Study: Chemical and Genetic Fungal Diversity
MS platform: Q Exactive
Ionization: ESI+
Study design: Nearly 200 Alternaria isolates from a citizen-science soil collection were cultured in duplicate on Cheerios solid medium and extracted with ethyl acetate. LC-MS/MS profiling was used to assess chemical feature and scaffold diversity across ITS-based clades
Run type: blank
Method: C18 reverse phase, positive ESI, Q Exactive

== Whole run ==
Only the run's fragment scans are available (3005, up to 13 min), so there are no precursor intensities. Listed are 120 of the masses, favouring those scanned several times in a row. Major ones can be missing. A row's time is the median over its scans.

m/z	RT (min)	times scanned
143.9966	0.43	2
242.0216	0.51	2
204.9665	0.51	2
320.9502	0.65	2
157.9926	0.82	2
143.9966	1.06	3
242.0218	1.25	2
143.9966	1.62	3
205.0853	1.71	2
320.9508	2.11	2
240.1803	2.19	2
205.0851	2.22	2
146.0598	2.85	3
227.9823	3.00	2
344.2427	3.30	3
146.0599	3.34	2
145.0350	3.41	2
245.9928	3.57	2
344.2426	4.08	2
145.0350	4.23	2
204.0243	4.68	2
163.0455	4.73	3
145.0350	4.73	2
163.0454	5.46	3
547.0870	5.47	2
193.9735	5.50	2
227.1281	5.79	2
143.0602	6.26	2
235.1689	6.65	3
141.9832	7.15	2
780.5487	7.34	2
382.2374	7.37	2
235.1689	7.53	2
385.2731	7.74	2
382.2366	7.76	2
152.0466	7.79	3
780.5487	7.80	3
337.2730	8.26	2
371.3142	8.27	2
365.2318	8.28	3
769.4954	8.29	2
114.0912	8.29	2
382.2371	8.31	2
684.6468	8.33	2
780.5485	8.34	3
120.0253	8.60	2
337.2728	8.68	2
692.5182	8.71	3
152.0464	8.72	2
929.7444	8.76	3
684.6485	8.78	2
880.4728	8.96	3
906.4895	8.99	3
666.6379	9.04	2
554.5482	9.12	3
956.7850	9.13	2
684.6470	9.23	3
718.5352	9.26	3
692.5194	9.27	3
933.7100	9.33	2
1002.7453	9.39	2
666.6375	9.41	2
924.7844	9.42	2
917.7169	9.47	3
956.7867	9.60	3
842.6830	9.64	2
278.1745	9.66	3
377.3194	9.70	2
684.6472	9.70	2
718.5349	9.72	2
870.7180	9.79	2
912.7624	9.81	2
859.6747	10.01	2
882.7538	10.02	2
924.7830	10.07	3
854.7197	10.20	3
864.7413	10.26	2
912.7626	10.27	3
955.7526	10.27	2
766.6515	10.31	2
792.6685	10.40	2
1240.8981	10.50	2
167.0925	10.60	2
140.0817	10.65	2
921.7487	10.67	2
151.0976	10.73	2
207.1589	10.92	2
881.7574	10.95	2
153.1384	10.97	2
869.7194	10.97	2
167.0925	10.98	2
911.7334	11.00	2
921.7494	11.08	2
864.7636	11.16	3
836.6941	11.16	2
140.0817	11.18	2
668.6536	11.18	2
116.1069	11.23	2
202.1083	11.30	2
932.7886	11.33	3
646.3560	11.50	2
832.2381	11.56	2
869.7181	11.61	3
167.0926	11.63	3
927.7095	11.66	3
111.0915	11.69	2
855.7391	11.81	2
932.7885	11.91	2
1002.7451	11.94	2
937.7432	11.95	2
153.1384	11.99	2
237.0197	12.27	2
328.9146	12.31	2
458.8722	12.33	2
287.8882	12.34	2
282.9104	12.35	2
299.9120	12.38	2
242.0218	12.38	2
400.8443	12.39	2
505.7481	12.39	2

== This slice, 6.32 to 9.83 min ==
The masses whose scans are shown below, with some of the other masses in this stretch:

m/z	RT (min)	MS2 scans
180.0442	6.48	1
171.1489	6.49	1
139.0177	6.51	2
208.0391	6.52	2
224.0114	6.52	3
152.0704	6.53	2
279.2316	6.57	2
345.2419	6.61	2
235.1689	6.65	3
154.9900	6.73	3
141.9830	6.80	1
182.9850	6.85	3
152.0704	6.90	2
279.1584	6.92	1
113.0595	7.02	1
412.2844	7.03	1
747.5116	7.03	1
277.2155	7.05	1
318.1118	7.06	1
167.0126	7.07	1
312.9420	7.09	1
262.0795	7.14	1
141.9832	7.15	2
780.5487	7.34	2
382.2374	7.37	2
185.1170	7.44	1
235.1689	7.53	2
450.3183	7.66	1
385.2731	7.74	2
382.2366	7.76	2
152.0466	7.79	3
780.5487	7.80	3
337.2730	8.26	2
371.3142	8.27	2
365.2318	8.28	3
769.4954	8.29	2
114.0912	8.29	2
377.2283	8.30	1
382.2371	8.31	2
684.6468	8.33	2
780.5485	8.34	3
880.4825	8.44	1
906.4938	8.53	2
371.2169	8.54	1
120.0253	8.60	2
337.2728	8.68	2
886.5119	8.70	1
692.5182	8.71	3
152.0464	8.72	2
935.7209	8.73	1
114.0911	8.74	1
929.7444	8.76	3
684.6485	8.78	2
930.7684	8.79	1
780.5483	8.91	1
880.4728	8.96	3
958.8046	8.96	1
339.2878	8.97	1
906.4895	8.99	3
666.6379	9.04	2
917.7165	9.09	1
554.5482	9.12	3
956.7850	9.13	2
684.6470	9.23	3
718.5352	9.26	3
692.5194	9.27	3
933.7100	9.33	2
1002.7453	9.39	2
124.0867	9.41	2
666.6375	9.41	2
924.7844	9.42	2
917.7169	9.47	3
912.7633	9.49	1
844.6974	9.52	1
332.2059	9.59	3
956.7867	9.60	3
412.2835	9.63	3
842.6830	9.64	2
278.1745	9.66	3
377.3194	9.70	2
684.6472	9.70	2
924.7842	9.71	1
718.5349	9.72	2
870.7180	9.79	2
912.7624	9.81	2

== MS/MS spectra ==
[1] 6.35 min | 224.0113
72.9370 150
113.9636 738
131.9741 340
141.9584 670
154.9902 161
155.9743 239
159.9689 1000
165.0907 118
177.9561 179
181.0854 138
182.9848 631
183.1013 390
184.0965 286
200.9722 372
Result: Likely iron adduct ion: FeC7H10N3O2+. (p = 0.90)

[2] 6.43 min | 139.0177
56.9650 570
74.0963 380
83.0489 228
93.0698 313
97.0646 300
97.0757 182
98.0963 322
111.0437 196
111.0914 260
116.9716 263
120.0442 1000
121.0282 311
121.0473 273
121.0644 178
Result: Likely calcium adduct ion: CaC4H7N2O+. This scan alone may not settle the call. (p = 0.77)

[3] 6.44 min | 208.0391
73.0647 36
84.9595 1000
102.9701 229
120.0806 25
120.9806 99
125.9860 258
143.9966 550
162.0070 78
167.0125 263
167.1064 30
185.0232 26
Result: Likely calcium adduct ion: CaC7H10N3O2+. This scan alone may not settle the call. (p = 0.79)

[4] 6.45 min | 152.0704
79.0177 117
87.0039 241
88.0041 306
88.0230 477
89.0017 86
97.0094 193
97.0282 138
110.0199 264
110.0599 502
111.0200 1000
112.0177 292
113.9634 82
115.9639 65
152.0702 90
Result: Likely formula C8H9NO2 ([M+H]+, ion C8H10NO2+). Much of the strong signal is not assigned to this ion.

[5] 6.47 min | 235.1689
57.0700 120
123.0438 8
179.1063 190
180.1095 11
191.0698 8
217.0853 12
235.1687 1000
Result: [M+H]+ of C15H22O2, probably 3,5-Ditert-butyl-4-hydroxybenzaldehyde, CC(C)(C)c1cc(C=O)cc(C(C)(C)C)c1O. (p = 0.88).
Assigned peaks:
57.0700 C4H9+ from *C(C)(C)C
123.0438 C7H7O2+
179.1063 C11H15O2+ from *c1cc(C=O)cc(C(C)(C)C)c1O
235.1687 precursor
Chance of each structure for C15H22O2 [M+H]+:
3,5-Ditert-butyl-4-hydroxybenzaldehyde, CC(C)(C)c1cc(C=O)cc(C(C)(C)C)c1O 0.88
3,5-Di-tert-butylsalicylaldehyde, CC(C)(C)c1cc(C=O)c(O)c(C(C)(C)C)c1 0.06
none of these 0.06

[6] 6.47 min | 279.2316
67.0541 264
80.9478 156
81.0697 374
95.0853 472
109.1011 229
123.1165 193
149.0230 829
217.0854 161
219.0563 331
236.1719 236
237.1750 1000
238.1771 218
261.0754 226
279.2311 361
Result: Ion formula C18H31O2+; adduct and structure open. Possibly formed in the source.

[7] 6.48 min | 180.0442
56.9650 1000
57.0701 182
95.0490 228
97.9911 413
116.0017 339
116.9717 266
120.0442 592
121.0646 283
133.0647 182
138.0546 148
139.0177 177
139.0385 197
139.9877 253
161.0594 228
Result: Fragments with one fitting formula: 57.0701 C4H9+.

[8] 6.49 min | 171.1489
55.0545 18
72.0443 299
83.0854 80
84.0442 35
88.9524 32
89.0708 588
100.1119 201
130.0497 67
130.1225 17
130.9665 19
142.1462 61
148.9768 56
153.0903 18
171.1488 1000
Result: [M+H]+ of C9H18N2O; best candidate, uncertain: 3-Cyclohexyl-1,1-dimethylurea, CN(C)C(=O)NC1CCCCC1. (p = 0.63).
Assigned peaks:
72.0443 C3H6NO+
83.0854 C6H11+
84.0442 C4H6NO+
89.0708 C3H9N2O+
100.1119 C6H14N+
171.1488 precursor
Chance of each structure for C9H18N2O [M+H]+:
3-Cyclohexyl-1,1-dimethylurea, CN(C)C(=O)NC1CCCCC1 0.63
none of these 0.37

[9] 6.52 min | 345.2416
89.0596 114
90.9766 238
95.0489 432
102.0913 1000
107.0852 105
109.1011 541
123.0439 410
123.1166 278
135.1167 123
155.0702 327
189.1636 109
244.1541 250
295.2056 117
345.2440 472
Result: Ion formula C22H33O3+; adduct and structure open. (p = 0.98).
Assigned peaks:
95.0489 C6H7O+
107.0852 C8H11+
109.1011 C8H13+
123.0439 C7H7O2+
123.1166 C9H15+
135.1167 C10H15+
155.0702 C8H11O3+
189.1636 C14H21+
295.2056 C21H27O+
345.2440 precursor

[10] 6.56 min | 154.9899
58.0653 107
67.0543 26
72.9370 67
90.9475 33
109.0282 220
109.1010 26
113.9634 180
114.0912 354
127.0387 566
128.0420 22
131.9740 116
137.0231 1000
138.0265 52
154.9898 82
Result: Likely iron adduct ion: FeC4H7N2O+. This scan alone may not settle the call. (p = 0.91)

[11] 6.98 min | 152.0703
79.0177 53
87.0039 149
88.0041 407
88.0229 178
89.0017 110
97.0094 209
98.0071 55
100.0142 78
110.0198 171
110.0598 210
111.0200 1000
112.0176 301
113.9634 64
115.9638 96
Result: Best ion formula, uncertain: C8H10NO2+. Much of the strong signal is not assigned to this ion.

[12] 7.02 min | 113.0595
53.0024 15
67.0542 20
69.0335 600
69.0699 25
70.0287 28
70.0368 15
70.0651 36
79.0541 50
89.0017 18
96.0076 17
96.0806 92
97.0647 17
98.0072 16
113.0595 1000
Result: [M+H-H2O]+ of C6H10O3; best candidate, uncertain: (Hydroxyethyl)methacrylate, C=C(C)C(=O)OCCO. (p = 0.67).
Assigned peaks:
69.0335 C4H5O+
69.0699 C5H9+
113.0595 precursor
Chance of each structure for C6H10O3 [M+H-H2O]+:
(Hydroxyethyl)methacrylate, C=C(C)C(=O)OCCO 0.67
none of these 0.33

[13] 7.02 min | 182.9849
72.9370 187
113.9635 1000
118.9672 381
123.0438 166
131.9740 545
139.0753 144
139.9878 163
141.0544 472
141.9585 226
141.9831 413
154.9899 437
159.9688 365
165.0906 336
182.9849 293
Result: Likely iron adduct ion: FeC5H7N2O2+. (p = 0.65)

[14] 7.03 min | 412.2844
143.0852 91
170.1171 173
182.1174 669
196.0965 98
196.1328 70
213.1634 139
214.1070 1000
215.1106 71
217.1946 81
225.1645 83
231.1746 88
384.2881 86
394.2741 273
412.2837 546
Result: Ion formula C26H38NO3+; adduct and structure open. (p = 0.99).
Assigned peaks:
143.0852 C11H11+
170.1171 C9H16NO2+
182.1174 C10H16NO2+
196.0965 C10H14NO3+
196.1328 C11H18NO2+
213.1634 C16H21+
217.1946 C16H25+
231.1746 C16H23O+
384.2881 C25H38NO2+
394.2741 C26H36NO2+
412.2837 precursor

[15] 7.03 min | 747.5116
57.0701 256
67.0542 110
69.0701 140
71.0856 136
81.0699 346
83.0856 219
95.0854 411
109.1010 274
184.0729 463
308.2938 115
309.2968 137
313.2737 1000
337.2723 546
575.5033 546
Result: Fragments with one fitting formula: 109.1010 C8H13+, 95.0854 C7H11+, 83.0856 C6H11+, 81.0699 C6H9+, 71.0856 C5H11+, 69.0701 C5H9+, 67.0542 C5H7+, 57.0701 C4H9+.

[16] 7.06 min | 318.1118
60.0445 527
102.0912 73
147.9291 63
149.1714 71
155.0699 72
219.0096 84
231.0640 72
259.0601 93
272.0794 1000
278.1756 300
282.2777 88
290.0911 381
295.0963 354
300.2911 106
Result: Fragments with one fitting formula: 155.0699 C8H11O3+, 102.0912 C5H12NO+, 60.0445 C2H6NO+.

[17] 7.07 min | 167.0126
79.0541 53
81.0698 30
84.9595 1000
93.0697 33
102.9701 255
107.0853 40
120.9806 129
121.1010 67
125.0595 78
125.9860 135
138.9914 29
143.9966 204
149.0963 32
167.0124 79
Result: Likely inorganic or metal-containing ion. (p = 0.80)

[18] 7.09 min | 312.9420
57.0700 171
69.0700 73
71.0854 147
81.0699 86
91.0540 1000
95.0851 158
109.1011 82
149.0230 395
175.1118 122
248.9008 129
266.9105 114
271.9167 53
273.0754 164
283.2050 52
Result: Fragments with one fitting formula: 109.1011 C8H13+, 95.0851 C7H11+, 91.0540 C7H7+, 81.0699 C6H9+, 71.0854 C5H11+, 69.0700 C5H9+, 57.0700 C4H9+.

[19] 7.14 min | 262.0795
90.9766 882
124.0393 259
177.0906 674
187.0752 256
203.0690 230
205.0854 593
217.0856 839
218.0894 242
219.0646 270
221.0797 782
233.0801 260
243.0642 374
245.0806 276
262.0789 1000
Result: Fragments with one fitting formula: 124.0393 C6H6NO2+.

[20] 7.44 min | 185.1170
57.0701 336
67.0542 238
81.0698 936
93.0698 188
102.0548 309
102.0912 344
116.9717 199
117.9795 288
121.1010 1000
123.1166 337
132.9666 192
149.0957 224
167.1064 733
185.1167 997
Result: Likely formula C10H16O3 ([M+H]+, ion C10H17O3+). (p = 0.89).
Assigned peaks:
57.0701 C4H9+
67.0542 C5H7+
81.0698 C6H9+
93.0698 C7H9+
121.1010 C9H13+
123.1166 C9H15+
149.0957 C10H13O+
167.1064 C10H15O2+
185.1167 precursor

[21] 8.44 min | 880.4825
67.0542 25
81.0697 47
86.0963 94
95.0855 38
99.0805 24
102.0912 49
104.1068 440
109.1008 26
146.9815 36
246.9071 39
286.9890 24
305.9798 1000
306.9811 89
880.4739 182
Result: Fragments with one fitting formula: 104.1068 C5H14NO+, 86.0963 C5H12N+.

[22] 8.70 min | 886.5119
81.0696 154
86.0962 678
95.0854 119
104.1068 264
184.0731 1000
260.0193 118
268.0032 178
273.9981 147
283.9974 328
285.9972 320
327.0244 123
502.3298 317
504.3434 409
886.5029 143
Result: Fragments with one fitting formula: 104.1068 C5H14NO+, 95.0854 C7H11+, 86.0962 C5H12N+, 81.0696 C6H9+.

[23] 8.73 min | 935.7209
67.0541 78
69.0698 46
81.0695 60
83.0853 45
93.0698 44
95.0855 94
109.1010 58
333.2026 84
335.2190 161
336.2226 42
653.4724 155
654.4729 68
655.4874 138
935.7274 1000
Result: Best ion formula, uncertain: C51H100NO13+. The selected precursor is its M+1 isotope peak. (p = 0.71)

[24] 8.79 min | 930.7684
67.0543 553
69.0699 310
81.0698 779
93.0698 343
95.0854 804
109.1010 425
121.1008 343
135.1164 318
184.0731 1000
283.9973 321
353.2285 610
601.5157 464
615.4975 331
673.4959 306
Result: Fragments with one fitting formula: 135.1164 C10H15+, 121.1008 C9H13+, 109.1010 C8H13+, 95.0854 C7H11+, 93.0698 C7H9+, 81.0698 C6H9+, 69.0699 C5H9+, 67.0543 C5H7+.

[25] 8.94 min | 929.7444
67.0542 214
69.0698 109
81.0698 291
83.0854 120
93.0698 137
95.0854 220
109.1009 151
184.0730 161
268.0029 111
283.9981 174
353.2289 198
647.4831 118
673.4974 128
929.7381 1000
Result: Fragments with one fitting formula: 109.1009 C8H13+, 95.0854 C7H11+, 93.0698 C7H9+, 83.0854 C6H11+, 81.0698 C6H9+, 69.0698 C5H9+, 67.0542 C5H7+.

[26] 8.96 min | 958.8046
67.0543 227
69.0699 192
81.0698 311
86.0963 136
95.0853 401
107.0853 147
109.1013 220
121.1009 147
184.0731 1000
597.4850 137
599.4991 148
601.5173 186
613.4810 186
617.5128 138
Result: Fragments with one fitting formula: 121.1009 C9H13+, 109.1013 C8H13+, 107.0853 C8H11+, 95.0853 C7H11+, 86.0963 C5H12N+, 81.0698 C6H9+, 69.0699 C5H9+, 67.0543 C5H7+.

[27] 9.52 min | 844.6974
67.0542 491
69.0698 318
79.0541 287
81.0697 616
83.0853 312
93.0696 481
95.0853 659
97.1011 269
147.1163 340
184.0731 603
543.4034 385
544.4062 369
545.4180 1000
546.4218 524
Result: Fragments with one fitting formula: 147.1163 C11H15+, 97.1011 C7H13+, 95.0853 C7H11+, 93.0696 C7H9+, 83.0853 C6H11+, 81.0697 C6H9+, 79.0541 C6H7+, 69.0698 C5H9+, 67.0542 C5H7+.

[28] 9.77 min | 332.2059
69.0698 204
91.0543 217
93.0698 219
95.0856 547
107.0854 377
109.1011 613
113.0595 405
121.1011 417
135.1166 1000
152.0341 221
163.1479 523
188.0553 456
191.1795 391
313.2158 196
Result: Best ion formula, uncertain: C16H30NO6+. (p = 0.60).
Assigned peaks:
69.0698 C5H9+
91.0543 C7H7+
93.0698 C7H9+
95.0856 C7H11+
107.0854 C8H11+
109.1011 C8H13+
113.0595 C6H9O2+
121.1011 C9H13+
135.1166 C10H15+
152.0341 C7H6NO3+
163.1479 C12H19+
188.0553 C7H10NO5+
191.1795 C14H23+

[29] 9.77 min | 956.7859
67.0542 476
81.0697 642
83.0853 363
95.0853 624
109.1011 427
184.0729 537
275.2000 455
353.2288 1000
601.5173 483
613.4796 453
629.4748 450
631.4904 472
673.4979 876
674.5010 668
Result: Fragments with one fitting formula: 109.1011 C8H13+, 95.0853 C7H11+, 83.0853 C6H11+, 81.0697 C6H9+, 67.0542 C5H7+.

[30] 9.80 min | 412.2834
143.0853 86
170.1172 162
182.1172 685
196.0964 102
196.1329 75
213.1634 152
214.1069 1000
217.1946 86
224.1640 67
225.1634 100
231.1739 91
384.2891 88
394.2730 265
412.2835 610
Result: Ion formula C26H38NO3+; adduct and structure open. (p = 0.99).
Assigned peaks:
143.0853 C11H11+
170.1172 C9H16NO2+
182.1172 C10H16NO2+
196.0964 C10H14NO3+
196.1329 C11H18NO2+
213.1634 C16H21+
217.1946 C16H25+
224.1640 C13H22NO2+
225.1634 C17H21+
231.1739 C16H23O+
384.2891 C25H38NO2+
394.2730 C26H36NO2+
412.2835 precursor

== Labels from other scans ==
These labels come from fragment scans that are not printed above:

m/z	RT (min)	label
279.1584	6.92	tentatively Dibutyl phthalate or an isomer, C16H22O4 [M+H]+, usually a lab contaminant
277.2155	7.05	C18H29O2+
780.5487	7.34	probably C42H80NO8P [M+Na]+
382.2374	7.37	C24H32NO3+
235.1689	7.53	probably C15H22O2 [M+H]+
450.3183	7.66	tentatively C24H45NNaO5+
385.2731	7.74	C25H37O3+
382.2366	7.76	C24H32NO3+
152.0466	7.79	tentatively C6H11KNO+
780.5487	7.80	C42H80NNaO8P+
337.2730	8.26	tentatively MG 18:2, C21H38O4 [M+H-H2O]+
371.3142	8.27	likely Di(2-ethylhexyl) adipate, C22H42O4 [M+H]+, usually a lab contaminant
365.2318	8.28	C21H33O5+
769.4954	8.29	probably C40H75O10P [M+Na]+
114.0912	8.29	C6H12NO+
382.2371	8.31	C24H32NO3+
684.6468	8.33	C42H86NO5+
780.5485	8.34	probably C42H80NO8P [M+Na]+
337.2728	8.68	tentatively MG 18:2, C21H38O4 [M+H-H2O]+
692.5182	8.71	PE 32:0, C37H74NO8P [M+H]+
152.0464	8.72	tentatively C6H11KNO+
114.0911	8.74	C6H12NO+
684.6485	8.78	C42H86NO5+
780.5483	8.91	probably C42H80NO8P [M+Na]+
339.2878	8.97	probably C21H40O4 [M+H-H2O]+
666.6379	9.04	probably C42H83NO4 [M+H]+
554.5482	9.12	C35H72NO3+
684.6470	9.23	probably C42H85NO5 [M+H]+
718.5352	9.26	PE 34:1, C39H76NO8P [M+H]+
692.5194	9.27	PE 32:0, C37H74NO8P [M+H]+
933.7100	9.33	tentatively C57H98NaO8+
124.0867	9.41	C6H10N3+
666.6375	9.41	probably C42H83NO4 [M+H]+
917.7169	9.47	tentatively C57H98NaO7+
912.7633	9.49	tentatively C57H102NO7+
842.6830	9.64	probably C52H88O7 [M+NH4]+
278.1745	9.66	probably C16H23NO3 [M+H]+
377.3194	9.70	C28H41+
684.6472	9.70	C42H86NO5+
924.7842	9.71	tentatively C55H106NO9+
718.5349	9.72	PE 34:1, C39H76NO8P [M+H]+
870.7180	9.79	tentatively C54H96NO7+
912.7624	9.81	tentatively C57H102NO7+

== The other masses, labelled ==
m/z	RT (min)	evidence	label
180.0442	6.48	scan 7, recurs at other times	unlabelled (perhaps background, or a peak's tail)
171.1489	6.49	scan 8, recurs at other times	tentatively 3-Cyclohexyl-1,1-dimethylurea, C9H18N2O [M+H]+ (perhaps background, or a peak's tail)
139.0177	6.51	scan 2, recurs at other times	probably a calcium adduct ion (perhaps background, or a peak's tail)
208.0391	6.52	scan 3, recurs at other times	probably a calcium adduct ion (perhaps background, or a peak's tail)
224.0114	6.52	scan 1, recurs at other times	probably an iron adduct ion (perhaps background, or a peak's tail)
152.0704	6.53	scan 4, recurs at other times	probably C8H9NO2 [M+H]+ (the spectrum may be mixed) (perhaps background, or a peak's tail)
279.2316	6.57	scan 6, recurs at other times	probably C18H31O2+ (perhaps background, or a peak's tail)
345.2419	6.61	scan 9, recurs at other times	C22H33O3+ (perhaps background, or a peak's tail)
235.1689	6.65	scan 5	likely 3,5-Ditert-butyl-4-hydroxybenzaldehyde, C15H22O2 [M+H]+, usually a lab contaminant
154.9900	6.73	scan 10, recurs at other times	probably an iron adduct ion (perhaps background, or a peak's tail)
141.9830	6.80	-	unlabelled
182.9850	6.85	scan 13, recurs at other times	probably an iron adduct ion (perhaps background, or a peak's tail)
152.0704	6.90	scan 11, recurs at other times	tentatively C8H10NO2+ (the spectrum may be mixed) (perhaps background, or a peak's tail)
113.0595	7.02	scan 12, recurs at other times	tentatively (Hydroxyethyl)methacrylate, C6H10O3 [M+H-H2O]+, usually a lab contaminant (perhaps background, or a peak's tail)
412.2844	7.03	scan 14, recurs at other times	C26H38NO3+ (perhaps background, or a peak's tail)
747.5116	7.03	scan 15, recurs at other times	unlabelled (perhaps background, or a peak's tail)
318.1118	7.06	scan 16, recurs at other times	unlabelled (perhaps background, or a peak's tail)
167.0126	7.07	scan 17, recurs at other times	probably an inorganic or metal-containing ion (perhaps background, or a peak's tail)
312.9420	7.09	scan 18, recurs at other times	unlabelled (perhaps background, or a peak's tail)
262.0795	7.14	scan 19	unlabelled
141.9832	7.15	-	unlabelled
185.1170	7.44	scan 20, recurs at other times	probably C10H16O3 [M+H]+ (perhaps background, or a peak's tail)
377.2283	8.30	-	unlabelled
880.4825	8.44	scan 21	unlabelled
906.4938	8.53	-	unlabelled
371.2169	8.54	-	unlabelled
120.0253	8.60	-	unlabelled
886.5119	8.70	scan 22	unlabelled
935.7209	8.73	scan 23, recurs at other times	perhaps an isotope peak of C51H100NO13+ (perhaps background, or a peak's tail)
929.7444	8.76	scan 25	unlabelled
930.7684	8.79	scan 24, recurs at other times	unlabelled (perhaps background, or a peak's tail)
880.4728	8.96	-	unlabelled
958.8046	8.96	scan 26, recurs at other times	unlabelled (perhaps background, or a peak's tail)
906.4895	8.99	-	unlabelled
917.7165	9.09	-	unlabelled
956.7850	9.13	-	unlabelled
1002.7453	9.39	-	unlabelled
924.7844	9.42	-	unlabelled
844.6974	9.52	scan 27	unlabelled
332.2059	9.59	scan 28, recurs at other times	tentatively C16H30NO6+ (perhaps background, or a peak's tail)
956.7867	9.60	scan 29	unlabelled
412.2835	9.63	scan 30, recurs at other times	C26H38NO3+ (perhaps background, or a peak's tail)